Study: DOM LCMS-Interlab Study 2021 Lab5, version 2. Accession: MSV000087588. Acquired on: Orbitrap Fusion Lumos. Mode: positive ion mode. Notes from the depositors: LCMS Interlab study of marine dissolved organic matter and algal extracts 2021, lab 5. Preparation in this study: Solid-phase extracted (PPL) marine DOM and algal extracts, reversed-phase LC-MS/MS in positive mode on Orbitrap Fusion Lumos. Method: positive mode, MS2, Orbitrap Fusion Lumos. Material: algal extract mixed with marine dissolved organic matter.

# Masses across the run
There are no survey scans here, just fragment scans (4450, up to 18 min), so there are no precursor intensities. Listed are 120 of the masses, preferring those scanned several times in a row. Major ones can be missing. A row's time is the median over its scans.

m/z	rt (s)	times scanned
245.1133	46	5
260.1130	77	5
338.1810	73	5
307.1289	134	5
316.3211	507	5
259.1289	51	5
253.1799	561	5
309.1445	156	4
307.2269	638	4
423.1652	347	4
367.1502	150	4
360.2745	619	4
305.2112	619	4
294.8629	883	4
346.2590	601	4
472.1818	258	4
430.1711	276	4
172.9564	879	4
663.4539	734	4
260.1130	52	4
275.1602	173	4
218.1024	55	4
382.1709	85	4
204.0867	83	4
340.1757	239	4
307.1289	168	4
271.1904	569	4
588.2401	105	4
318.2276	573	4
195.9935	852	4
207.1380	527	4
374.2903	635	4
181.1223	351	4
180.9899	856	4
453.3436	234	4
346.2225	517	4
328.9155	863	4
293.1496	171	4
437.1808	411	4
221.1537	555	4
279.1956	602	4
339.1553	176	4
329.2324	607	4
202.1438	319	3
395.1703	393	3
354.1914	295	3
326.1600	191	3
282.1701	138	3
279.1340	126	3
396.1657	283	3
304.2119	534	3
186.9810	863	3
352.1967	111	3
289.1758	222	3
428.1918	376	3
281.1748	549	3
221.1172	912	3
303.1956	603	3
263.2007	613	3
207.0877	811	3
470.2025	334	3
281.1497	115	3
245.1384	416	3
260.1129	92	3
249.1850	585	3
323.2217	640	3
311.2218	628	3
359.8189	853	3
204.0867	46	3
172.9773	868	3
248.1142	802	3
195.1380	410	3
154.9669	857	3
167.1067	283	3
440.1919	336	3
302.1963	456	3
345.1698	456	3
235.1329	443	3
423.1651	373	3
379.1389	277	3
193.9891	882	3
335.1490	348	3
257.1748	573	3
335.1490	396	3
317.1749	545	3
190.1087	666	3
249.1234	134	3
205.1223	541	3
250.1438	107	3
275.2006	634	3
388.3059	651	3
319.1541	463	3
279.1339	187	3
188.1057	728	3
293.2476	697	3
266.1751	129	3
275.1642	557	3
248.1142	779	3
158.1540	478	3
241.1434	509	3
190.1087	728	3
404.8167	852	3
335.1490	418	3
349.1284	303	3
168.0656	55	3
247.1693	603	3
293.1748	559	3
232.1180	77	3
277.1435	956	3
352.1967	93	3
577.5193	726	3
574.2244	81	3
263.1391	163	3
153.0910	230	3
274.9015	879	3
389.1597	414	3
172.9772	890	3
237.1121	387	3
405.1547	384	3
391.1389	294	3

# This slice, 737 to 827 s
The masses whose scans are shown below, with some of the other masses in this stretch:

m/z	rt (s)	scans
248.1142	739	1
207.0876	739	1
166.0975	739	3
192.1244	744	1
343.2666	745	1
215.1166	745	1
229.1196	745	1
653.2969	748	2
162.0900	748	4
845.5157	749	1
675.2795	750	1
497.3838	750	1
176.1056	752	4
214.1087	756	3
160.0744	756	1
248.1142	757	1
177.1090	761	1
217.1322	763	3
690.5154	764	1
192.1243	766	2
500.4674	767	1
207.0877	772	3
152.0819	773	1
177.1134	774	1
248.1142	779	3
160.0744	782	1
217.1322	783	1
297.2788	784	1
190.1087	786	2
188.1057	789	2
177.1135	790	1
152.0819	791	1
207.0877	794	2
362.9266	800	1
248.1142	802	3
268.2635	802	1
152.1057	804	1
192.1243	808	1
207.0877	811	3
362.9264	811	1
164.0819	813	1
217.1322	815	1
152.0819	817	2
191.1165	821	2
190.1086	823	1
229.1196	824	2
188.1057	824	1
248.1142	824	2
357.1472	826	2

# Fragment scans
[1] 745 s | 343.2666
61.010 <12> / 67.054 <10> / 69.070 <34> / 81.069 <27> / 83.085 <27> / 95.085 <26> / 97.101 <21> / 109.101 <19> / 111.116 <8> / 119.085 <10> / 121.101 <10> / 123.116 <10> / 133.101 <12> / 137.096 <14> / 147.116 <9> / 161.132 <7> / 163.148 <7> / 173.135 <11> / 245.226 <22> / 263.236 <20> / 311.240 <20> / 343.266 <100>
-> Tentative composition C20H39O2S+.
Fragment ions: 343.266 precursor; 311.240 C19H35OS+ (CH4O lost); 263.236 C18H31O+; 245.226 C18H29+; 173.135 C10H21S+; 163.148 C12H19+; 161.132 C12H17+; 147.116 C11H15+; 137.096 C9H13O+; 133.101 C10H13+; 123.116 C9H15+; 121.101 C9H13+; 119.085 C9H11+; 111.116 C8H15+; 109.101 C8H13+; 97.101 C7H13+; 95.085 C7H11+; 83.085 C6H11+; 81.069 C6H9+; 69.070 C5H9+; 67.054 C5H7+; 61.010 C2H5S+

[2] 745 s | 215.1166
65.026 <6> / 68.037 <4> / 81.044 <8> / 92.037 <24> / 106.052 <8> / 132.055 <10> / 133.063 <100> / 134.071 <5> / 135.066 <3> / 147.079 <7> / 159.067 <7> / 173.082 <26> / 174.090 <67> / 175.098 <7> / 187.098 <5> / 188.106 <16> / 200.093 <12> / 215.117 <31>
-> Mass differences fit HCN to 188.106. Low-mass fragments fit 173.082 C9H9N4+, 159.067 C8H7N4+, 81.044 C4H5N2+. No confident formula. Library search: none.

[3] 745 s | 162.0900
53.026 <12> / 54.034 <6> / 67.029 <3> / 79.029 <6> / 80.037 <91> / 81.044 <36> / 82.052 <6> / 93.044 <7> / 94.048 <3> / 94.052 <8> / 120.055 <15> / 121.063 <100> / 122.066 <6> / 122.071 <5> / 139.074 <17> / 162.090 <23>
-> Low-mass fragments fit 122.071 C6H8N3+, 120.055 C6H6N3+, 93.044 C5H5N2+, 54.034 C3H4N+. No confident formula. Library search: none.

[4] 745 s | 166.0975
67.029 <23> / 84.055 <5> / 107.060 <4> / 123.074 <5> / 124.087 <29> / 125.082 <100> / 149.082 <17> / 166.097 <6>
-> Tentative composition C8H12N3O+. The call may need more than this one scan. Some main peaks are unassigned, so the spectrum may be mixed.

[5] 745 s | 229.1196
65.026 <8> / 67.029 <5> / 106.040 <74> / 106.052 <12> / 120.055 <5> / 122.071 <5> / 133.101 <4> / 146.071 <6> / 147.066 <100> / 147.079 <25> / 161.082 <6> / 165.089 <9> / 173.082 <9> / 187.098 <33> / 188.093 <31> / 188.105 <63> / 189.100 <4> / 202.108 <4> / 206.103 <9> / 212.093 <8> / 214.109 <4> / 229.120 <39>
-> Tentative composition C11H13N6+.
Fragment ions: 229.120 precursor; 212.093 C11H10N5+ (NH3 lost); 188.105 C10H12N4+•; 188.093 C9H10N5+ (C2H3N lost); 187.098 C10H11N4+ (CH2N2 lost); 173.082 C9H9N4+ (C2H4N2 lost); 161.082 C8H9N4+ (C3H4N2 lost); 147.079 C8H9N3+•; 147.066 C7H7N4+ (C4H6N2 lost); 146.071 C8H8N3+ (C3H5N3 lost); 122.071 C6H8N3+; 120.055 C6H6N3+; 106.052 C6H6N2+•; 106.040 C5H4N3+; 67.029 C3H3N2+

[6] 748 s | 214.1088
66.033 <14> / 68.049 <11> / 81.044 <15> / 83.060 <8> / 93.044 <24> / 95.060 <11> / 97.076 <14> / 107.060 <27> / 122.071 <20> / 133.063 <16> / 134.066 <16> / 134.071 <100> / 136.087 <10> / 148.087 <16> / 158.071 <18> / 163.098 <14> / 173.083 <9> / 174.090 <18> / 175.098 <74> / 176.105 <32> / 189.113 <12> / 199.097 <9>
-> Composition C11H12N5+; not identified further. This scan alone may not settle the call.
Fragment ions: 175.098 C9H11N4+ (C2HN lost); 174.090 C9H10N4+•; 173.083 C9H9N4+ (C2H3N lost); 158.071 C9H8N3+ (C2H4N2 lost); 148.087 C8H10N3+ (C3H2N2 lost); 136.087 C7H10N3+ (C4H2N2 lost); 134.071 C7H8N3+ (C4H4N2 lost); 133.063 C7H7N3+•; 122.071 C6H8N3+ (C5H4N2 lost); 107.060 C6H7N2+; 97.076 C5H9N2+; 95.060 C5H7N2+; 93.044 C5H5N2+; 83.060 C4H7N2+; 81.044 C4H5N2+; 68.049 C4H6N+; 66.033 C4H4N+

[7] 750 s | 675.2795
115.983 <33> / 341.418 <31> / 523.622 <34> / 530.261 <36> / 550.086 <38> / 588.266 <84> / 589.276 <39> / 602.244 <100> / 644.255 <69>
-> Composition C37H40N4NaO7+; not identified further. This scan alone may not settle the call.

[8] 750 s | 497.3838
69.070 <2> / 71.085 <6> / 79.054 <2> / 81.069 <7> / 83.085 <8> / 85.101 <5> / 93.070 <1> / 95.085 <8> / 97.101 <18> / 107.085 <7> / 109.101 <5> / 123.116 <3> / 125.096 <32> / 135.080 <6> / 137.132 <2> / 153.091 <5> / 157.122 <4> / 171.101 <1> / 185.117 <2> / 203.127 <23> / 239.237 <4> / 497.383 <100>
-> Tentative composition C29H53O6+.
Fragment ions: 497.383 precursor; 239.237 C16H31O+; 203.127 C10H19O4+; 185.117 C10H17O3+; 171.101 C9H15O3+; 157.122 C9H17O2+; 153.091 C9H13O2+; 137.132 C10H17+; 135.080 C9H11O+; 125.096 C8H13O+; 123.116 C9H15+; 109.101 C8H13+; 107.085 C8H11+; 97.101 C7H13+; 95.085 C7H11+; 85.101 C6H13+; 83.085 C6H11+; 81.069 C6H9+; 79.054 C6H7+; 71.085 C5H11+; 69.070 C5H9+

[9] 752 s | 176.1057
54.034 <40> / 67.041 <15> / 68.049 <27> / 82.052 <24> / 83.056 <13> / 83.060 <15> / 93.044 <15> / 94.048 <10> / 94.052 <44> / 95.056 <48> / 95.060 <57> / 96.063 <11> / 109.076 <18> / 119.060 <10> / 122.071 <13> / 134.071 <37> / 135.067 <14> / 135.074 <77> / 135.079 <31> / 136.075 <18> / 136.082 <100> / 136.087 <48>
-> Low-mass fragments fit 136.087 C7H10N3+, 134.071 C7H8N3+, 122.071 C6H8N3+, 119.060 C7H7N2+, 109.076 C6H9N2+, 68.049 C4H6N+, 54.034 C3H4N+. No confident formula. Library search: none.

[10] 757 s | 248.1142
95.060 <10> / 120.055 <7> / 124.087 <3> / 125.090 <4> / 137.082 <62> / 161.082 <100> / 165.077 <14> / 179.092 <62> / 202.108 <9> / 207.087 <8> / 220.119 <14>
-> Tentative composition C11H14N5O2+.
Fragment ions: 220.119 C10H14N5O+ (CO lost); 207.087 C9H11N4O2+ (C2H3N lost); 202.108 C10H12N5+ (CH2O2 lost); 179.092 C8H11N4O+ (C3H3NO lost); 165.077 C7H9N4O+ (C4H5NO lost); 161.082 C8H9N4+ (C3H5NO2 lost); 137.082 C6H9N4+; 120.055 C6H6N3+; 95.060 C5H7N2+

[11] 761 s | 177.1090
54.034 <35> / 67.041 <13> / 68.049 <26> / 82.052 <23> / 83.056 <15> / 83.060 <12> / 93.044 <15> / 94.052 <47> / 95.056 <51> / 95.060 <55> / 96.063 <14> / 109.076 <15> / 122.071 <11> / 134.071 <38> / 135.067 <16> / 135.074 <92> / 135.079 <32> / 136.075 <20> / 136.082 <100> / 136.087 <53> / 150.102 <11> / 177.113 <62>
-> Low-mass fragments fit 109.076 C6H9N2+, 95.060 C5H7N2+, 83.060 C4H7N2+, 68.049 C4H6N+, 54.034 C3H4N+. No confident formula. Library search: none.

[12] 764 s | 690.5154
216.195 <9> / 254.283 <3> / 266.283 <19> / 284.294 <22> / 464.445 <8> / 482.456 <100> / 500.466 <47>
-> Likely the lipid HexCer 31:1;O4 (C37H71NO10, [M+H]+).
Fragment ions: 500.466 C30H62NO4+; 482.456 C30H60NO3+; 464.445 C30H58NO2+; 284.294 C18H38NO+; 266.283 C18H36N+; 216.195 C12H26NO2+

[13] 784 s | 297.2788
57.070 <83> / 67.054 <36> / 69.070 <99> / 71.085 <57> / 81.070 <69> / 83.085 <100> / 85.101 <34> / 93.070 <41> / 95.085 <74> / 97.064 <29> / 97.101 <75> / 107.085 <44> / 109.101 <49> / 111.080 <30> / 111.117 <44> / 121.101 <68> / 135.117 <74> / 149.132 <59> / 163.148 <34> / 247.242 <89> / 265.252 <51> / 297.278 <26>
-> A weak lead: FA 18:1 methyl ester, C19H36O2, [M+H]+.
Fragment ions: 297.278 precursor; 265.252 C18H33O+ (CH4O lost); 247.242 C18H31+; 163.148 C12H19+; 149.132 C11H17+; 135.117 C10H15+; 121.101 C9H13+; 111.117 C8H15+; 111.080 C7H11O+; 109.101 C8H13+; 107.085 C8H11+; 97.101 C7H13+; 97.064 C6H9O+; 95.085 C7H11+; 93.070 C7H9+; 85.101 C6H13+; 83.085 C6H11+; 81.070 C6H9+; 71.085 C5H11+; 69.070 C5H9+; 67.054 C5H7+; 57.070 C4H9+

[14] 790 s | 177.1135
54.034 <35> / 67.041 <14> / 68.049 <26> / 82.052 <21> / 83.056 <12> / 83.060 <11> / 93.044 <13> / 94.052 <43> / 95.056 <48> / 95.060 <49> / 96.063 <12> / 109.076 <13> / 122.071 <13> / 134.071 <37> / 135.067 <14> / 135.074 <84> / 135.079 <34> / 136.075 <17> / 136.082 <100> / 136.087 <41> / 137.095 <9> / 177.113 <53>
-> Tentative composition C9H13N4+.
Fragment ions: 177.113 precursor; 136.087 C7H10N3+ (C2H3N lost); 135.079 C7H9N3+•; 135.067 C6H7N4+ (C3H6 lost); 134.071 C7H8N3+ (C2H5N lost); 122.071 C6H8N3+ (C3H5N lost); 109.076 C6H9N2+ (C3H4N2 lost); 95.060 C5H7N2+ (C4H6N2 lost); 94.052 C5H6N2+•; 93.044 C5H5N2+ (C4H8N2 lost); 83.060 C4H7N2+ (C5H6N2 lost); 68.049 C4H6N+; 54.034 C3H4N+

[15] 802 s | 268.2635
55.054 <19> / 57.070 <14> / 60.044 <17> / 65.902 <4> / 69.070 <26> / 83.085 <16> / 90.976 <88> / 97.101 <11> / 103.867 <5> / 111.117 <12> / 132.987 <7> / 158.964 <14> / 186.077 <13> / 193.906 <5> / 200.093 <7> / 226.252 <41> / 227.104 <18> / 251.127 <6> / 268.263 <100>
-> Tentative composition C17H34NO+.
Fragment ions: 268.263 precursor; 226.252 C15H32N+ (C2H2O lost); 111.117 C8H15+; 97.101 C7H13+; 83.085 C6H11+; 69.070 C5H9+; 60.044 C2H6NO+; 57.070 C4H9+; 55.054 C4H7+
Chance of each structure for C17H33NO [M+H]+: N-[(E)-pentadec-2-enyl]acetamide, CCCCCCCCCCCCC=CCNC(C)=O: 0.20; other: 0.80

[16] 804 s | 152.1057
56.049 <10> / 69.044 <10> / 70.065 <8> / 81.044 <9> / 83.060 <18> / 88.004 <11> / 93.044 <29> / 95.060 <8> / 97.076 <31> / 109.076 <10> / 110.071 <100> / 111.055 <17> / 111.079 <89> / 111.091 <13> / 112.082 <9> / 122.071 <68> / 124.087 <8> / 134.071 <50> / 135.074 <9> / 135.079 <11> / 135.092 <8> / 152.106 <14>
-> Mass differences fit NH3 to 135.079. Low-mass fragments fit 124.087 C6H10N3+, 122.071 C6H8N3+, 111.091 C6H11N2+, 110.071 C5H8N3+, 109.076 C6H9N2+, 97.076 C5H9N2+, 95.060 C5H7N2+, 93.044 C5H5N2+, 83.060 C4H7N2+, 81.044 C4H5N2+, 70.065 C4H8N+, 56.049 C3H6N+. Possible markers: 110.071 (histidine immonium). No confident formula. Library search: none.

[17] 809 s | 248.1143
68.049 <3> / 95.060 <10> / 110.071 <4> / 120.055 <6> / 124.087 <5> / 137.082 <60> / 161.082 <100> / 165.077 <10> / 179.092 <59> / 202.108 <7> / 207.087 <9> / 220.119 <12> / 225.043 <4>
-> Tentative composition C11H14N5O2+.
Fragment ions: 220.119 C10H14N5O+ (CO lost); 207.087 C9H11N4O2+ (C2H3N lost); 202.108 C10H12N5+ (CH2O2 lost); 179.092 C8H11N4O+ (C3H3NO lost); 165.077 C7H9N4O+ (C4H5NO lost); 161.082 C8H9N4+ (C3H5NO2 lost); 137.082 C6H9N4+; 124.087 C6H10N3+; 120.055 C6H6N3+; 95.060 C5H7N2+

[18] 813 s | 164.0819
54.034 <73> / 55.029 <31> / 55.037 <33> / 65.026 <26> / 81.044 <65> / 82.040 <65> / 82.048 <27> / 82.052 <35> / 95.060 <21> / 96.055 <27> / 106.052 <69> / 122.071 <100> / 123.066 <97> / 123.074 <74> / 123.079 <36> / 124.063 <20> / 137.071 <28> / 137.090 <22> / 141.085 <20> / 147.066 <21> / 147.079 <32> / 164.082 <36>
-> C8H10N3O+; most likely C8H9N3O as [M+H]+. No structure assigned.
Fragment ions: 164.082 precursor; 147.079 C8H9N3+•; 137.071 C7H9N2O+ (HCN lost); 124.063 C6H8N2O+•; 123.079 C6H9N3+•; 122.071 C6H8N3+ (C2H2O lost); 106.052 C6H6N2+•; 96.055 C4H6N3+ (C4H4O lost); 95.060 C5H7N2+ (C3H3NO lost); 82.040 C3H4N3+ (C5H6O lost); 81.044 C4H5N2+ (C4H5NO lost); 65.026 C4H3N+•; 55.029 C2H3N2+; 54.034 C3H4N+

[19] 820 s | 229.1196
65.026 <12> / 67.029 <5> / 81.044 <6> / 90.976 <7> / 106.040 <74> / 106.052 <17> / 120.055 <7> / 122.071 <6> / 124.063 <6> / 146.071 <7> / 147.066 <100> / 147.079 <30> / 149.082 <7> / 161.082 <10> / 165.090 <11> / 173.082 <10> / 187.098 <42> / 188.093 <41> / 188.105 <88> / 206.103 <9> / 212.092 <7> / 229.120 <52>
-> Tentative composition C11H13N6+.
Fragment ions: 229.120 precursor; 212.092 C11H10N5+ (NH3 lost); 188.105 C10H12N4+•; 188.093 C9H10N5+ (C2H3N lost); 187.098 C10H11N4+ (CH2N2 lost); 173.082 C9H9N4+ (C2H4N2 lost); 161.082 C8H9N4+ (C3H4N2 lost); 147.079 C8H9N3+•; 147.066 C7H7N4+ (C4H6N2 lost); 146.071 C8H8N3+ (C3H5N3 lost); 122.071 C6H8N3+; 120.055 C6H6N3+; 106.052 C6H6N2+•; 106.040 C5H4N3+; 81.044 C4H5N2+; 67.029 C3H3N2+; 65.026 C4H3N+•

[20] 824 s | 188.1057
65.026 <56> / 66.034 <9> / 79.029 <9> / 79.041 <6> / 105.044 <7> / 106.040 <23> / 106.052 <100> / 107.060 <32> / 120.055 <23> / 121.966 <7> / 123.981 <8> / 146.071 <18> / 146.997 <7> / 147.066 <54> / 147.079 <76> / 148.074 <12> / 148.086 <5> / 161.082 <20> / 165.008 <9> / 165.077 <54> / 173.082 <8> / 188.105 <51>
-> Low-mass fragments fit 173.082 C9H9N4+, 161.082 C8H9N4+, 147.066 C7H7N4+, 146.071 C8H8N3+, 120.055 C6H6N3+, 66.034 C4H4N+. No confident formula. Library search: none.

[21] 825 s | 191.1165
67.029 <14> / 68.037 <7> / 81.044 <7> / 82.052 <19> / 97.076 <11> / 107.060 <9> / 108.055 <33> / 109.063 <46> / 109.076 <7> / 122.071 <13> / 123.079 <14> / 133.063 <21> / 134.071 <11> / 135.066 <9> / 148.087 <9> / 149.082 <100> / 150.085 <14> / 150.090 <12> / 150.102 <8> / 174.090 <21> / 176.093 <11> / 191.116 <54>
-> Mass differences fit NH3 to 174.090. Low-mass fragments fit 150.102 C8H12N3+, 149.082 C7H9N4+, 148.087 C8H10N3+, 135.066 C6H7N4+, 134.071 C7H8N3+, 122.071 C6H8N3+, 109.076 C6H9N2+, 107.060 C6H7N2+, 97.076 C5H9N2+, 81.044 C4H5N2+, 67.029 C3H3N2+. No confident formula. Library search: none.

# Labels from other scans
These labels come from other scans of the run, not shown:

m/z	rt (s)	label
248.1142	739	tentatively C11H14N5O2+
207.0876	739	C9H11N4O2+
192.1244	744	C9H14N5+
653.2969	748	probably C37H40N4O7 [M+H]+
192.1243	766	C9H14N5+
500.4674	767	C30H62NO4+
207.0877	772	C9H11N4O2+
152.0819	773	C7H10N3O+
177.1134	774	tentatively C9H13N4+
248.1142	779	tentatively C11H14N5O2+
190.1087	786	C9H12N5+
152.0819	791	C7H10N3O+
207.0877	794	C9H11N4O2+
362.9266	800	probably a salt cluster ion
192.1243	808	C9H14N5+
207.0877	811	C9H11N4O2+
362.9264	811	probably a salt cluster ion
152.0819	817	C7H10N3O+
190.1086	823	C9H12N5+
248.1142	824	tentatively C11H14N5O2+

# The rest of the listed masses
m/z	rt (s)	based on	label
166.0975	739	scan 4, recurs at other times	tentatively C8H12N3O+ (the spectrum may be mixed) (perhaps background, or a peak's tail)
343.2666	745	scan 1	tentatively C20H39O2S+
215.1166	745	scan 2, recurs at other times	no label (perhaps background, or a peak's tail)
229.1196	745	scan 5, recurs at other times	tentatively C11H13N6+ (perhaps background, or a peak's tail)
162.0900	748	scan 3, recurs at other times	no label (perhaps background, or a peak's tail)
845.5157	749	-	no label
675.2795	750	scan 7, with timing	probably [M+Na]+ of the molecule that gives 653.2969 (C37H40N4O7)
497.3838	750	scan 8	tentatively C29H53O6+
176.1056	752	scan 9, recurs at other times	no label (perhaps background, or a peak's tail)
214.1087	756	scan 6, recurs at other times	probably C11H12N5+ (perhaps background, or a peak's tail)
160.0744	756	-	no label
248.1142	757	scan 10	tentatively C11H14N5O2+
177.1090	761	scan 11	no label
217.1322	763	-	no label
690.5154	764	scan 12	likely HexCer 31:1;O4, C37H71NO10 [M+H]+
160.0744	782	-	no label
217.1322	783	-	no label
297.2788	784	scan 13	tentatively FA 18:1 methyl ester, C19H36O2 [M+H]+
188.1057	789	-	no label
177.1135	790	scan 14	tentatively C9H13N4+
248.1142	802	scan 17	tentatively C11H14N5O2+
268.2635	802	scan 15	tentatively C17H34NO+
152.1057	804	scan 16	no label
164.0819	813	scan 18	probably C8H9N3O [M+H]+
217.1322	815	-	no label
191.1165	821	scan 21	no label
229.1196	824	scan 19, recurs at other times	tentatively C11H13N6+ (perhaps background, or a peak's tail)
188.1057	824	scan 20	no label
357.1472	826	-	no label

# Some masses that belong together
- At 748 s, 2 masses probably come from one molecule, C37H40N4O7: 653.2969 [M+H]+ and 675.2795 [M+Na]+.